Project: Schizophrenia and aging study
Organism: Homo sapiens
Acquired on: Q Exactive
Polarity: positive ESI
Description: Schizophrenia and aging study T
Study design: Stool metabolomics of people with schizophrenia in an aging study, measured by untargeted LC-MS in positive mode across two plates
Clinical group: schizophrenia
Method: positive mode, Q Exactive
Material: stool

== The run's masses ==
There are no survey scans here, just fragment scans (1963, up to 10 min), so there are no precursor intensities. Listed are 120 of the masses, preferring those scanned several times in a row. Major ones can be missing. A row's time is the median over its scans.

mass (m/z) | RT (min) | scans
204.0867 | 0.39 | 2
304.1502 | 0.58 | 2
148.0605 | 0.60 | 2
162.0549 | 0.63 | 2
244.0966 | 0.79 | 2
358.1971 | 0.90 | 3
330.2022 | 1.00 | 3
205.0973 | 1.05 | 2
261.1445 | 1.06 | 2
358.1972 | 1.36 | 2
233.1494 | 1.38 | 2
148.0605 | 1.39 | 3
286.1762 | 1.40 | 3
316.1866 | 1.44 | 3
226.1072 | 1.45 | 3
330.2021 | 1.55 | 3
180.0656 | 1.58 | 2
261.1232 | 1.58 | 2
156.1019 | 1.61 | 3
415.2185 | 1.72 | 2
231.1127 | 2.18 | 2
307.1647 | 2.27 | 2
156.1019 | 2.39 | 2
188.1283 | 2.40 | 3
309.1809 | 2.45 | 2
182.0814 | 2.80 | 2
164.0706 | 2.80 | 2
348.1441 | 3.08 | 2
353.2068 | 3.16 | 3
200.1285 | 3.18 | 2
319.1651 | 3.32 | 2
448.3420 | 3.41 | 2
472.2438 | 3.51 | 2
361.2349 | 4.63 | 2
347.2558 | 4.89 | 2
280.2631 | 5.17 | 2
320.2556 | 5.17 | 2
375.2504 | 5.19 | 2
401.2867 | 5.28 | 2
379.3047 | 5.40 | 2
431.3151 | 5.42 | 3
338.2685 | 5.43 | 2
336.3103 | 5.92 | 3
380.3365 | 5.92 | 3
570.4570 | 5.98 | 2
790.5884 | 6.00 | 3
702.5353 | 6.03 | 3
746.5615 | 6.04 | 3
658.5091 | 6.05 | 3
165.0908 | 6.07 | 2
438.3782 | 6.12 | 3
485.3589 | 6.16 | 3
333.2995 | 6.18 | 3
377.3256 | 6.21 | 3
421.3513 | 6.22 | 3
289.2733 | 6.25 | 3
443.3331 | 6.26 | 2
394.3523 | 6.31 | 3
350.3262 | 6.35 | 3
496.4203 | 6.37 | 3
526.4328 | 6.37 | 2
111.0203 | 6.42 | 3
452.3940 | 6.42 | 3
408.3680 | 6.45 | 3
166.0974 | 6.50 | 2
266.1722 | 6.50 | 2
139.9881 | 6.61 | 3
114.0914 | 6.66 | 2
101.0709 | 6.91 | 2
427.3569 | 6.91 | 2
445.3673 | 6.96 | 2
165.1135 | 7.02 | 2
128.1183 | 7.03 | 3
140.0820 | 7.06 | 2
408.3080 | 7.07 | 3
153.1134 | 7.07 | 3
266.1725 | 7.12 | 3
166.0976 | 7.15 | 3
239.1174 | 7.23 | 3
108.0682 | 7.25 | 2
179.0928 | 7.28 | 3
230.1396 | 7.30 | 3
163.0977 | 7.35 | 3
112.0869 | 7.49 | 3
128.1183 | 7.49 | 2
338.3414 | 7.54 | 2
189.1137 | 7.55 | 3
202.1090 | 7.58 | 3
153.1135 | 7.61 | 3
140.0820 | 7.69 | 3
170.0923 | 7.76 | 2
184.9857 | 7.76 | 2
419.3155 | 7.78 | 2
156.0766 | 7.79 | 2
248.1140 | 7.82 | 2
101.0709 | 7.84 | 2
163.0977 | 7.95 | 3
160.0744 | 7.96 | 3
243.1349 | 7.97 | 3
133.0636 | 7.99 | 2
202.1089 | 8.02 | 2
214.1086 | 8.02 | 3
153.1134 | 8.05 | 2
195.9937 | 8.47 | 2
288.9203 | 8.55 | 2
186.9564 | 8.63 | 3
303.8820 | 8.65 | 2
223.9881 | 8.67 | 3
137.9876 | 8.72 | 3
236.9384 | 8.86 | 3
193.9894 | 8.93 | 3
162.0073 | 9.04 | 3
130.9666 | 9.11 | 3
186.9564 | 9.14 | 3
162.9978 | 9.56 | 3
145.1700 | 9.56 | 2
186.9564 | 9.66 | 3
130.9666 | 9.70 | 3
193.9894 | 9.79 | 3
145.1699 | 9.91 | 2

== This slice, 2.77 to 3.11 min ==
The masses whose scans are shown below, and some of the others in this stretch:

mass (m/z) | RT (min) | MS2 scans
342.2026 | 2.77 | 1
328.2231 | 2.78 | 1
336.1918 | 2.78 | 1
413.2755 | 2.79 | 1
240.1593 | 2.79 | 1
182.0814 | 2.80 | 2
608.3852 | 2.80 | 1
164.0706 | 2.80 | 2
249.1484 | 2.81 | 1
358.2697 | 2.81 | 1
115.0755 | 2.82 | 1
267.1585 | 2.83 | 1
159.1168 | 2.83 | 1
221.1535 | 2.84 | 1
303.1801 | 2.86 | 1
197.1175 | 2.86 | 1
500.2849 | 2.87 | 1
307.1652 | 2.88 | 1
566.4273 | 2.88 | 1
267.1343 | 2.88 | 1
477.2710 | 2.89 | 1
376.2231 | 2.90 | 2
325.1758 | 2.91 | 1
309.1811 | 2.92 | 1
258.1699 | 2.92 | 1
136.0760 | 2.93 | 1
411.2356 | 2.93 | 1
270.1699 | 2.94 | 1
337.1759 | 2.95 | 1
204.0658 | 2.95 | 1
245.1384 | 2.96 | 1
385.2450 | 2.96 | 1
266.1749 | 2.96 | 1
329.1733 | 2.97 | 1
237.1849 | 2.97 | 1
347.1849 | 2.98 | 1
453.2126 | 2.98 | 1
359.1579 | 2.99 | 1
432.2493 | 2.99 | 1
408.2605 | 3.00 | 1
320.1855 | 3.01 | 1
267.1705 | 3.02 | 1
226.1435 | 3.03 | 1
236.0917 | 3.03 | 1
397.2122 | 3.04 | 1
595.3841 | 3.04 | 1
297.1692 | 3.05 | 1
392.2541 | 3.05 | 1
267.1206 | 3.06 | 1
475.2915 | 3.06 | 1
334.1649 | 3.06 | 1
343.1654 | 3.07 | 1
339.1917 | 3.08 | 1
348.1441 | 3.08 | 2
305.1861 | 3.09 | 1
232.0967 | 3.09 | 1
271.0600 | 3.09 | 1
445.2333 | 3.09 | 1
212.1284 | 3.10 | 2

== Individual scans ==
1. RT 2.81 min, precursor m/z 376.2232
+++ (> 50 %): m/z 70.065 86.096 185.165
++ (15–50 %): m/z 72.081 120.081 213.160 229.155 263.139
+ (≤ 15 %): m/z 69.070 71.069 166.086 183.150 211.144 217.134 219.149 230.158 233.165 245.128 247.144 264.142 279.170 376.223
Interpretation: Likely formula C20H29N3O4 ([M+H]+, ion C20H30N3O4+). (p = 0.72).
Fragment ions: 376.223: C20H30N3O4+ precursor | 263.139: C14H19N2O3+ | 245.128: C14H17N2O2+ | 229.155: C11H21N2O3+ | 219.149: C13H19N2O+ | 217.134: C13H17N2O+ | 213.160: C11H21N2O2+ | 185.165: C10H21N2O+ | 183.150: C10H19N2O+ | 166.086: C9H12NO2+ | 120.081: C8H10N+ | 86.096: C5H12N+ | 72.081: C4H10N+ | 70.065: C4H8N+

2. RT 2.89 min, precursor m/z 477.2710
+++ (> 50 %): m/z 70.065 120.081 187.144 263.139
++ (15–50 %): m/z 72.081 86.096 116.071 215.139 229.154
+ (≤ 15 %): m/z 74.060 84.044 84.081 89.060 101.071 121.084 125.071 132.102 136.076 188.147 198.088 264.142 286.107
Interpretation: Likely formula C24H36N4O6 ([M+H]+, ion C24H37N4O6+). (p = 0.94). Class: Polypeptides.
Possible structures for C24H36N4O6 [M+H]+ (probability): CCC(C)C(NC(=O)C(N)C(C)O)C(=O)NC(Cc1ccccc1)C(=O)N1CCCC1C(=O)O (in silico): 0.19 | CC(C)CC(NC(=O)C(N)C(C)O)C(=O)NC(Cc1ccccc1)C(=O)N1CCCC1C(=O)O (in silico): 0.03 | none of these: 0.78
Fragment ions: 286.107: C16H16NO4+ | 263.139: C14H19N2O3+ | 229.154: C11H21N2O3+ | 215.139: C10H19N2O3+ | 198.088: C8H12N3O3+ | 187.144: C9H19N2O2+ | 136.076: C8H10NO+ | 132.102: C6H14NO2+ | 125.071: C6H9N2O+ | 120.081: C8H10N+ | 116.071: C5H10NO2+ | 101.071: C4H9N2O+ | 86.096: C5H12N+ | 84.081: C5H10N+ | 84.044: C4H6NO+ | 74.060: C3H8NO+ | 72.081: C4H10N+ | 70.065: C4H8N+

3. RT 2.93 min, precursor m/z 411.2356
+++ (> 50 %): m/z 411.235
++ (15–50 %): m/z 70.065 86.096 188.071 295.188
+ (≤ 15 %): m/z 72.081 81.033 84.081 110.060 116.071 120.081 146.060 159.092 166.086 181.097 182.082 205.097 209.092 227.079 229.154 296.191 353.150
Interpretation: By mass alone: 159.092 C10H11N2+, 120.081 C8H10N+, 116.071 C5H10NO2+, 110.060 C6H8NO+, 86.096 C5H12N+, 84.081 C5H10N+, 81.033 C5H5O+, 72.081 C4H10N+, 70.065 C4H8N+. Often a marker: 159.092 (tryptophan immonium), 120.081 (phenylalanine immonium), 86.096 (leucine or isoleucine immonium); isomers are possible.

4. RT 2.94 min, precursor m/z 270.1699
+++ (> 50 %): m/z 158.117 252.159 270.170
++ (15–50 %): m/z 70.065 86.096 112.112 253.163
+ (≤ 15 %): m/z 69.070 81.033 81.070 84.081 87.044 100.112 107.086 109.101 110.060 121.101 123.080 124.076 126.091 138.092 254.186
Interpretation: Likely formula C14H23NO4 ([M+H]+, ion C14H24NO4+). (p = 0.74).
Fragment ions: 270.170: C14H24NO4+ precursor | 252.159: C14H22NO3+ loss of H2O | 158.117: C8H16NO2+ | 138.092: C8H12NO+ | 126.091: C7H12NO+ | 124.076: C7H10NO+ | 123.080: C8H11O+ | 121.101: C9H13+ | 112.112: C7H14N+ | 110.060: C6H8NO+ | 109.101: C8H13+ | 107.086: C8H11+ | 100.112: C6H14N+ | 87.044: C4H7O2+ | 86.096: C5H12N+ | 84.081: C5H10N+ | 81.070: C6H9+ | 81.033: C5H5O+ | 70.065: C4H8N+ | 69.070: C5H9+

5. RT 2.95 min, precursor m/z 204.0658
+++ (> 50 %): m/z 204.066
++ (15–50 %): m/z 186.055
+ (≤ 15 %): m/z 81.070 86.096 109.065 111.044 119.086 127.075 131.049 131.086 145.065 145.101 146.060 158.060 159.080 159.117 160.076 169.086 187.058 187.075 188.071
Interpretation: Likely formula C11H9NO3 ([M+H]+, ion C11H10NO3+). (p = 0.81).
Fragment ions: 204.066: C11H10NO3+ precursor | 186.055: C11H8NO2+ loss of H2O | 160.076: C10H10NO+ loss of CO2 | 131.049: C9H7O+ loss of C2H3NO2

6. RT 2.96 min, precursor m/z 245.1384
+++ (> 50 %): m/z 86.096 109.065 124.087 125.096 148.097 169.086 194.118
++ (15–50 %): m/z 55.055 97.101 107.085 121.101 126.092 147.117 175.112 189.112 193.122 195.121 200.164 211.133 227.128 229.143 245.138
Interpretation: Mass differences fit H2O to 227.128. By mass alone: 126.092 C7H12NO+, 125.096 C8H13O+, 124.087 C6H10N3+, 121.101 C9H13+, 109.065 C7H9O+, 107.085 C8H11+, 97.101 C7H13+, 86.096 C5H12N+, 55.055 C4H7+. Often a marker: 86.096 (leucine or isoleucine immonium); isomers are possible.

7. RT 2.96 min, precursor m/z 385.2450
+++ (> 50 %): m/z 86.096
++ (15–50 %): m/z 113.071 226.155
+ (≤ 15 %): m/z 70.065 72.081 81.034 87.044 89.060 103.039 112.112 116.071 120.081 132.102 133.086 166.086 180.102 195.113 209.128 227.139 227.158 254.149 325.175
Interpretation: Likely formula C18H32N4O5 ([M+H]+, ion C18H33N4O5+). (p = 0.72).
Fragment ions: 325.175: C16H25N2O5+ loss of C2H8N2 | 254.149: C12H20N3O3+ | 227.139: C11H19N2O3+ | 226.155: C11H20N3O2+ | 209.128: C11H17N2O2+ | 195.113: C10H15N2O2+ | 180.102: C10H14NO2+ | 166.086: C9H12NO2+ | 132.102: C6H14NO2+ | 120.081: C8H10N+ | 116.071: C5H10NO2+ | 113.071: C5H9N2O+ | 112.112: C7H14N+ | 103.039: C4H7O3+ | 87.044: C4H7O2+ | 86.096: C5H12N+ | 81.034: C5H5O+ | 72.081: C4H10N+ | 70.065: C4H8N+

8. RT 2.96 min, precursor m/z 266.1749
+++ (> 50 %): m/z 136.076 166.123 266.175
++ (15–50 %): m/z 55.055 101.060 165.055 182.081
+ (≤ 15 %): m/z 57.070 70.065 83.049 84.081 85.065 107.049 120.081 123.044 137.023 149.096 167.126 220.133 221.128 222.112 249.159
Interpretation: The ion is C15H24NO3+. (p = 1.00).
Fragment ions: 266.175: C15H24NO3+ precursor | 222.112: C12H16NO3+ loss of C3H8 | 220.133: C13H18NO2+ loss of C2H6O | 182.081: C9H12NO3+ loss of C6H12 | 166.123: C10H16NO+ | 165.055: C9H9O3+ | 149.096: C10H13O+ | 137.023: C7H5O3+ | 136.076: C8H10NO+ | 123.044: C7H7O2+ | 120.081: C8H10N+ | 107.049: C7H7O+ | 101.060: C5H9O2+ | 85.065: C5H9O+ | 84.081: C5H10N+ | 83.049: C5H7O+ | 70.065: C4H8N+ | 57.070: C4H9+ | 55.055: C4H7+

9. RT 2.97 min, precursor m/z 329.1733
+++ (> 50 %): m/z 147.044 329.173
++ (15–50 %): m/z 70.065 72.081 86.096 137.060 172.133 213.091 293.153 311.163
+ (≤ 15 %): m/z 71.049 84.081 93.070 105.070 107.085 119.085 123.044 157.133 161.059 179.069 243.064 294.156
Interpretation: Mass differences fit H2O to 311.163, 2 H2O to 293.153. By mass alone: 172.133 C9H18NO2+, 137.060 C8H9O2+, 123.044 C7H7O2+, 119.085 C9H11+, 107.085 C8H11+, 105.070 C8H9+, 93.070 C7H9+, 86.096 C5H12N+, 84.081 C5H10N+, 72.081 C4H10N+, 71.049 C4H7O+, 70.065 C4H8N+. Often a marker: 86.096 (leucine or isoleucine immonium), 84.081 (lysine or pipecolate immonium), 70.065 (proline immonium); isomers are possible.

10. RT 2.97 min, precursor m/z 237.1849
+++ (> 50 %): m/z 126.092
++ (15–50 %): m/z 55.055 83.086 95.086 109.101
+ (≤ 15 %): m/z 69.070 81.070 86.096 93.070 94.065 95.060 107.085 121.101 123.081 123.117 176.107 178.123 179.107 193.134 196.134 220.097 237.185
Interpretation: The ion is C15H25O2+. (p = 0.98).
Possible structures for C15H24O2 [M+H]+ (probability): farnesoic acid, CC(C)=CCCC(C)=CCCC(C)=CC(=O)O: 0.07 | Epilubimin, C=C(C)C1CCC2(C1)C(C)CC(O)CC2C=O: 0.06 | 4,8-dimethyltrideca-3,7,11-trienoic acid, CC=CCCC(C)=CCCC(C)=CCC(=O)O: 0.04 | none of these: 0.83
Fragment ions: 237.185: C15H25O2+ precursor | 179.107: C11H15O2+ loss of C4H10 | 123.117: C9H15+ | 123.081: C8H11O+ | 121.101: C9H13+ | 109.101: C8H13+ | 107.085: C8H11+ | 95.086: C7H11+ | 93.070: C7H9+ | 83.086: C6H11+ | 81.070: C6H9+ | 69.070: C5H9+ | 55.055: C4H7+

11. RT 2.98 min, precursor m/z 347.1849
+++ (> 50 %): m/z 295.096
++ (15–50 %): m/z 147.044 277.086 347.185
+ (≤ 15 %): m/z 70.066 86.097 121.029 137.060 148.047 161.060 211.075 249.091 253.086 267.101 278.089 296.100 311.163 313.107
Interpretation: The ion is C20H27O5+. A better scan would help confirm this. Some main peaks are unassigned, so the spectrum may be mixed.

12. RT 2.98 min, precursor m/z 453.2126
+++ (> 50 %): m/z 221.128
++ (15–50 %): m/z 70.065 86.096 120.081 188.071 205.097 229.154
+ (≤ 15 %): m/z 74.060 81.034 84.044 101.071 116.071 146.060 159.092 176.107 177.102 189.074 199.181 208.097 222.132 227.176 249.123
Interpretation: Likely CC(O)C(N)C(=O)NC(Cc1ccccc1)C(=O)NC(Cc1c[nH]c2ccccc12)C(=O)O or a close isomer (C24H28N4O5, [M+H]+). (p = 0.73). Class: Polypeptides.
Fragment ions: 249.123: C13H17N2O3+ | 229.154: C11H21N2O3+ | 227.176: C12H23N2O2+ | 221.128: C12H17N2O2+ | 208.097: C11H14NO3+ | 205.097: C11H13N2O2+ | 188.071: C11H10NO2+ | 177.102: C10H13N2O+ | 176.107: C11H14NO+ | 159.092: C10H11N2+ | 146.060: C9H8NO+ | 120.081: C8H10N+ | 116.071: C5H10NO2+ | 101.071: C4H9N2O+ | 86.096: C5H12N+ | 84.044: C4H6NO+ | 81.034: C5H5O+ | 74.060: C3H8NO+ | 70.065: C4H8N+

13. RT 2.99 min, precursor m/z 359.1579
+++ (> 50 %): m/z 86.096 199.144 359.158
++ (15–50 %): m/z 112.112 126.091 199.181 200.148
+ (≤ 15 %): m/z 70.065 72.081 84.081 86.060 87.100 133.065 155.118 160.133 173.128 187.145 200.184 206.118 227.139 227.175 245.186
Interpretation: Likely formula C17H24N2O5 ([M+Na]+, ion C17H24N2NaO5+). A better scan would help confirm this. (p = 0.71).
Fragment ions: 359.158: C17H24N2NaO5+ precursor | 227.139: C11H19N2O3+ | 206.118: C12H16NO2+ | 199.144: C10H19N2O2+ | 187.145: C9H19N2O2+ | 173.128: C8H17N2O2+ | 160.133: C8H18NO2+ | 155.118: C8H15N2O+ | 133.065: C9H9O+ | 126.091: C7H12NO+ | 112.112: C7H14N+ | 86.096: C5H12N+ | 86.060: C4H8NO+ | 84.081: C5H10N+ | 72.081: C4H10N+ | 70.065: C4H8N+

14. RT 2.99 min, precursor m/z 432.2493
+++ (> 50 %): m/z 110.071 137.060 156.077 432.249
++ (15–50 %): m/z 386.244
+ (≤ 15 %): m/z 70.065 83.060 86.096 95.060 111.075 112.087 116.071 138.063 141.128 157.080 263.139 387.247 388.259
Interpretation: Likely formula C23H33N3O5 ([M+H]+, ion C23H34N3O5+). (p = 0.72).
Possible structures for C23H33N3O5 [M+H]+ (probability): COc1cc(CCCCCCCCCC(=O)NC(Cc2cnc[nH]2)C(=O)O)ccc1O (in silico): 0.06 | O=C(CCCCCCCCCCc1ccc(O)c(O)c1)NC(Cc1cnc[nH]1)C(=O)O (in silico): 0.03 | CCCCCC(CC(=O)CCc1ccc(O)c(OC)c1)n1cnc(CC(N)C(=O)O)c1 (in silico): 0.03 | none of these: 0.88
Fragment ions: 432.249: C23H34N3O5+ precursor | 386.244: C22H32N3O3+ loss of CH2O2 | 263.139: C14H19N2O3+ | 156.077: C6H10N3O2+ | 137.060: C8H9O2+ | 112.087: C5H10N3+ | 110.071: C5H8N3+ | 95.060: C5H7N2+ | 86.096: C5H12N+ | 83.060: C4H7N2+ | 70.065: C4H8N+

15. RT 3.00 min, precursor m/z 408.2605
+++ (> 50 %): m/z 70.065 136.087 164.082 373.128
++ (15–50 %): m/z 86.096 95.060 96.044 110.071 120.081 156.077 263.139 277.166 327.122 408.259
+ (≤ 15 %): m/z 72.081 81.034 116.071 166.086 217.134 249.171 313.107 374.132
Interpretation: By mass alone: 156.077 C6H10N3O2+, 136.087 C7H10N3+, 120.081 C8H10N+, 116.071 C5H10NO2+, 110.071 C5H8N3+, 96.044 C5H6NO+, 95.060 C5H7N2+, 86.096 C5H12N+, 81.034 C5H5O+, 72.081 C4H10N+, 70.065 C4H8N+. Often a marker: 120.081 (phenylalanine immonium), 110.071 (histidine immonium), 86.096 (leucine or isoleucine immonium); isomers are possible. Ranked ion formulas (unconfirmed): C20H34N5O4+, score 0.35.

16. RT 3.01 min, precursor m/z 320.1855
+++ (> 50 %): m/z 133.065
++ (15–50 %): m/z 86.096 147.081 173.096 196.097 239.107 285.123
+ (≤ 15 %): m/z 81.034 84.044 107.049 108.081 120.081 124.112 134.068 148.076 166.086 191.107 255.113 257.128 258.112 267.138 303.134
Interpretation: The ion is C18H26NO4+. (p = 1.00).
Fragment ions: 267.138: C18H19O2+ loss of 2 H2O + NH3 | 258.112: C15H16NO3+ | 239.107: C16H15O2+ | 196.097: C10H14NO3+ | 191.107: C12H15O2+ | 173.096: C12H13O+ | 166.086: C9H12NO2+ | 147.081: C10H11O+ | 133.065: C9H9O+ | 107.049: C7H7O+ | 81.034: C5H5O+

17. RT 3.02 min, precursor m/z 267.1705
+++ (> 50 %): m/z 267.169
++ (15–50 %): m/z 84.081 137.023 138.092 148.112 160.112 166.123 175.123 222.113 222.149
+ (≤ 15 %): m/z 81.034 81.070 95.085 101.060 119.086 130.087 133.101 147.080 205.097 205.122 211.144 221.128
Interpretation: The ion is C14H23N2O3+. This ion alone may not settle the call. (p = 0.90).
Fragment ions: 267.169: C14H23N2O3+ precursor | 222.149: C13H20NO2+ loss of CH3NO | 222.113: C12H16NO3+ loss of C2H7N | 221.128: C12H17N2O2+ loss of C2H6O | 211.144: C11H19N2O2+ loss of C3H4O | 205.122: C13H17O2+ loss of CH6N2O | 205.097: C11H13N2O2+ | 175.123: C11H15N2+ loss of C3H8O3 | 166.123: C10H16NO+ | 160.112: C11H14N+ | 148.112: C10H14N+ | 147.080: C10H11O+ | 138.092: C8H12NO+ | 137.023: C7H5O3+ | 133.101: C10H13+ | 130.087: C6H12NO2+ | 119.086: C9H11+ | 101.060: C5H9O2+ | 95.085: C7H11+ | 84.081: C5H10N+ | 81.070: C6H9+ | 81.034: C5H5O+

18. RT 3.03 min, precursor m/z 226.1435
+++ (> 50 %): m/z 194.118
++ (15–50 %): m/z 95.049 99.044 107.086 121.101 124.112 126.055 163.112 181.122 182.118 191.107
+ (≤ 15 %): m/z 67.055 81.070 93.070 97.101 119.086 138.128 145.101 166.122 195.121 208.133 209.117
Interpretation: The ion is C12H20NO3+. (p = 1.00).
Fragment ions: 209.117: C12H17O3+ loss of NH3 | 208.133: C12H18NO2+ loss of H2O | 194.118: C11H16NO2+ loss of CH4O | 191.107: C12H15O2+ loss of H2O + NH3 | 182.118: C10H16NO2+ loss of C2H4O | 181.122: C11H17O2+ loss of CH3NO | 166.122: C10H16NO+ loss of C2H4O2 | 163.112: C11H15O+ loss of CH5NO2 | 145.101: C11H13+ | 138.128: C9H16N+ loss of C3H4O3 | 126.055: C6H8NO2+ | 124.112: C8H14N+ | 121.101: C9H13+ | 119.086: C9H11+ | 107.086: C8H11+ | 99.044: C5H7O2+ | 97.101: C7H13+ | 95.049: C6H7O+ | 93.070: C7H9+ | 81.070: C6H9+ | 67.055: C5H7+

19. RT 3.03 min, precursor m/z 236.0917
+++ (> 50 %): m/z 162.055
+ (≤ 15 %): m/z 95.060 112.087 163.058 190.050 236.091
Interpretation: Likely formula C12H13NO4 ([M+H]+, ion C12H14NO4+). (p = 0.93).
Possible structures for C12H13NO4 [M+H]+ (probability): CCOC(=O)CC1C(=O)Nc2ccc(O)cc21 (in silico): 0.11 | none of these: 0.89
Fragment ions: 236.091: C12H14NO4+ precursor | 190.050: C10H8NO3+ loss of C2H6O | 162.055: C9H8NO2+ loss of C3H6O2

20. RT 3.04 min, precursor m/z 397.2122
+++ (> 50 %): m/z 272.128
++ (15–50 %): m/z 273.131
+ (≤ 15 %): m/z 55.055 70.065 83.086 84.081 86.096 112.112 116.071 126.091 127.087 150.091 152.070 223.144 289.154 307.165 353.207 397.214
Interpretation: Ion formula probably C23H29N2O4+. (p = 0.67).
Fragment ions: 397.214: C23H29N2O4+ precursor | 307.165: C16H23N2O4+ loss of C7H6 | 289.154: C16H21N2O3+ | 272.128: C16H18NO3+ | 126.091: C7H12NO+ | 116.071: C5H10NO2+ | 86.096: C5H12N+ | 83.086: C6H11+ | 70.065: C4H8N+ | 55.055: C4H7+

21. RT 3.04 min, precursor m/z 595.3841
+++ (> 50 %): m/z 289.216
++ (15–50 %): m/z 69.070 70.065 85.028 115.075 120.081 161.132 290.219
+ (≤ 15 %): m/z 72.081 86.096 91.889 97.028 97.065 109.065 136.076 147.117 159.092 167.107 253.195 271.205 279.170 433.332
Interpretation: Mass differences fit C6H10O5 to 433.332. By mass alone: 161.132 C12H17+, 136.076 C8H10NO+, 120.081 C8H10N+, 115.075 C6H11O2+, 109.065 C7H9O+, 97.065 C6H9O+, 97.028 C5H5O2+, 86.096 C5H12N+, 85.028 C4H5O2+, 72.081 C4H10N+, 70.065 C4H8N+, 69.070 C5H9+. Often a marker: 120.081 (phenylalanine immonium), 70.065 (proline immonium); isomers are possible.

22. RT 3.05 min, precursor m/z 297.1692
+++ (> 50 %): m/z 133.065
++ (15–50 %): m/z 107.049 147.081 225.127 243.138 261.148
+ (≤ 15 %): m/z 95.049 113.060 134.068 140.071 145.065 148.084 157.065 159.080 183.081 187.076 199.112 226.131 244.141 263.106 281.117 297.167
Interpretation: Mass differences fit 2 H2O to 261.148, 3 H2O to 243.138. Ranked ion formulas (unconfirmed): C16H25O5+, score 0.67. The first would be C16H24O5 as [M+H]+. Under C16H25O5+: fragments: 261.148 C16H21O3+, 243.138 C16H19O2+, 225.127 C16H17O+, 199.112 C14H15O+, 183.081 C13H11O+, 159.080 C11H11O+, 157.065 C11H9O+, 147.081 C10H11O+, 145.065 C10H9O+, 133.065 C9H9O+, 107.049 C7H7O+.

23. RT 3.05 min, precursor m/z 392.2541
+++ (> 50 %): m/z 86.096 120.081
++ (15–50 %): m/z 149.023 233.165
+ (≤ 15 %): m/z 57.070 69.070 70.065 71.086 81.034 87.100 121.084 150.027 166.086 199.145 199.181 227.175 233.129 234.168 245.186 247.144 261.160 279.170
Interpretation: Likely formula C21H33N3O4 ([M+H]+, ion C21H34N3O4+). (p = 0.98).
Possible structures for C21H33N3O4 [M+H]+ (probability): Ile-Phe-Ile, CCC(C)C(N)C(=O)NC(Cc1ccccc1)C(=O)NC(C(=O)O)C(C)CC: 0.09 | Leu-Phe-Ile, CCC(C)C(NC(=O)C(Cc1ccccc1)NC(=O)C(N)CC(C)C)C(=O)O: 0.07 | Leu-Phe-Leu, CC(C)CC(N)C(=O)NC(Cc1ccccc1)C(=O)NC(CC(C)C)C(=O)O: 0.05 | Ile-Phe-Leu, CCC(C)C(N)C(=O)NC(Cc1ccccc1)C(=O)NC(CC(C)C)C(=O)O: 0.03 | none of these: 0.76
Fragment ions: 279.170: C15H23N2O3+ | 261.160: C15H21N2O2+ | 233.165: C14H21N2O+ | 227.175: C12H23N2O2+ | 199.181: C11H23N2O+ | 149.023: C8H5O3+ | 120.081: C8H10N+ | 86.096: C5H12N+

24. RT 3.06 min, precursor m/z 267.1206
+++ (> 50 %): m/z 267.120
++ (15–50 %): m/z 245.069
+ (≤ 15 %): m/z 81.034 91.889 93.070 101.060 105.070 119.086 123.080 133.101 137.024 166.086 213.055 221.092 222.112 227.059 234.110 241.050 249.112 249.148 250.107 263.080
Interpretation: By mass alone: 123.080 C8H11O+, 105.070 C8H9+, 101.060 C5H9O2+, 93.070 C7H9+, 81.034 C5H5O+.

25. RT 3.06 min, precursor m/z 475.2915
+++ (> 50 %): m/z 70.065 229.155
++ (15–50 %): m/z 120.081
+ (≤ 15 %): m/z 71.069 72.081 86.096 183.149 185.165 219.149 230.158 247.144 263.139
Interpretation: Likely formula C25H38N4O5 ([M+H]+, ion C25H39N4O5+). (p = 0.97). Class: Polypeptides.
Possible structures for C25H38N4O5 [M+H]+ (probability): CCC(C)C(NC(=O)C1CCCN1C(=O)C(Cc1ccccc1)NC(=O)C(N)C(C)C)C(=O)O (in silico): 0.13 | CC(C)CC(NC(=O)C1CCCN1C(=O)C(Cc1ccccc1)NC(=O)C(N)C(C)C)C(=O)O (in silico): 0.05 | none of these: 0.82
Fragment ions: 229.155: C11H21N2O3+ | 219.149: C13H19N2O+ | 120.081: C8H10N+ | 86.096: C5H12N+ | 72.081: C4H10N+ | 70.065: C4H8N+

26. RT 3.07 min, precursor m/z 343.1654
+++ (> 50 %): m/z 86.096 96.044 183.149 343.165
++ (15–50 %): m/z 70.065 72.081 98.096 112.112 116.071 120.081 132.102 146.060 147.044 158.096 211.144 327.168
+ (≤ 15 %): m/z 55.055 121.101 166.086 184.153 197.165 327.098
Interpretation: Likely formula C19H22N2O4 ([M+H]+, ion C19H23N2O4+). A better scan would help confirm this. (p = 0.80).
Fragment ions: 343.165: C19H23N2O4+ precursor | 211.144: C11H19N2O2+ | 166.086: C9H12NO2+ | 158.096: C11H12N+ | 147.044: C9H7O2+ | 146.060: C9H8NO+ | 132.102: C6H14NO2+ | 121.101: C9H13+ | 120.081: C8H10N+ | 116.071: C5H10NO2+ | 112.112: C7H14N+ | 98.096: C6H12N+ | 96.044: C5H6NO+ | 86.096: C5H12N+ | 72.081: C4H10N+ | 70.065: C4H8N+ | 55.055: C4H7+

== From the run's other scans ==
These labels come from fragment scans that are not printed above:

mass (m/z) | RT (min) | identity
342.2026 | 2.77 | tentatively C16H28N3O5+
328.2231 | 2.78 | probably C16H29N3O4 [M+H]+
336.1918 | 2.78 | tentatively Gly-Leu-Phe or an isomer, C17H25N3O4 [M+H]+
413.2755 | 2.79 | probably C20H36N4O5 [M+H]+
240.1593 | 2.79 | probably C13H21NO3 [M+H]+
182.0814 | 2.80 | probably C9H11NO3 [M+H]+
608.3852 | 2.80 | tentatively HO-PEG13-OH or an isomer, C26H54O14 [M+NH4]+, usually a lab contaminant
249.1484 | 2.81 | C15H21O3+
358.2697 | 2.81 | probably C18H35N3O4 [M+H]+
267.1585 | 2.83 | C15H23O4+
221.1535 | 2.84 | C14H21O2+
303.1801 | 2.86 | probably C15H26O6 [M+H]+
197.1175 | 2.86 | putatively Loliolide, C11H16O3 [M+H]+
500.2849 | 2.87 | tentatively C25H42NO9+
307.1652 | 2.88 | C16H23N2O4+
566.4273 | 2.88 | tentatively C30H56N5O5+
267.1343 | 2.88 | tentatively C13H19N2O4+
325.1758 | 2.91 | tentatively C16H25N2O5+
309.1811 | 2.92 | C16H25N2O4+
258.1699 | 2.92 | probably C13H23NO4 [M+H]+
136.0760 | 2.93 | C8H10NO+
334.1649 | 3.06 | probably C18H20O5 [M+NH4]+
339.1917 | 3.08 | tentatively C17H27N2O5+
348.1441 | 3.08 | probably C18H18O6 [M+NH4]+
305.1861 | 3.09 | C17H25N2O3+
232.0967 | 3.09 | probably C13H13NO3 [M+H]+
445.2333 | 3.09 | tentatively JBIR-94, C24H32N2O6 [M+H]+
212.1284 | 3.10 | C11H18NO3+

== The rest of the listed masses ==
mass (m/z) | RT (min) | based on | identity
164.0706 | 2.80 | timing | probably [M+H-H2O]+ of the molecule that gives 182.0814 (C9H11NO3)
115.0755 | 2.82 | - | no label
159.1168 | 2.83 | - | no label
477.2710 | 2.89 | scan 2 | probably C24H36N4O6 [M+H]+
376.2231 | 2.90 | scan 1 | probably C20H29N3O4 [M+H]+
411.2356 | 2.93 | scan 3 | no label
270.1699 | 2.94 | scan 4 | probably C14H23NO4 [M+H]+
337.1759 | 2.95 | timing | probably [M+H]+ of the molecule that gives 359.1579 (C17H24N2O5)
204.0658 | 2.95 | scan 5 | probably C11H9NO3 [M+H]+
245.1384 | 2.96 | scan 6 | no label
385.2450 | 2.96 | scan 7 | probably C18H32N4O5 [M+H]+
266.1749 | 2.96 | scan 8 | C15H24NO3+
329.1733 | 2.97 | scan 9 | no label
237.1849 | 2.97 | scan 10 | C15H25O2+
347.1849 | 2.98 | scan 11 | probably C20H27O5+ (the spectrum may be mixed)
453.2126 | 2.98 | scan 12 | likely CC(O)C(N)C(=O)NC(Cc1ccccc1)C(=O)NC(Cc1c[nH]c2ccccc12)C(=O)O or an isomer, C24H28N4O5 [M+H]+
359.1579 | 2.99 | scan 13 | probably C17H24N2O5 [M+Na]+
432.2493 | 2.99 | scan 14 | probably C23H33N3O5 [M+H]+
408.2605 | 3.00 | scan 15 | no label
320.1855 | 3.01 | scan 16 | C18H26NO4+
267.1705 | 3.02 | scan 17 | probably C14H23N2O3+
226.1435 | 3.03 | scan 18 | C12H20NO3+
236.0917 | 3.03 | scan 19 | probably C12H13NO4 [M+H]+
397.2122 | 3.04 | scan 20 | tentatively C23H29N2O4+
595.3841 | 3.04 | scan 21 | no label
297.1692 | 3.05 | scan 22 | no label
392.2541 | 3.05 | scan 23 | probably C21H33N3O4 [M+H]+
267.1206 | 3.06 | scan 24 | no label
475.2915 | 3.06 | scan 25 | probably C25H38N4O5 [M+H]+
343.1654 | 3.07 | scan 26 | probably C19H22N2O4 [M+H]+
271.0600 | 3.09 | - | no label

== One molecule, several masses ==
- At 2.80 min, 2 masses probably come from one molecule, C9H11NO3: 182.0814 [M+H]+ and 164.0706 [M+H-H2O]+.
- At 2.99 min, 2 masses probably come from one molecule, C17H24N2O5: 359.1579 [M+Na]+ and 337.1759 [M+H]+.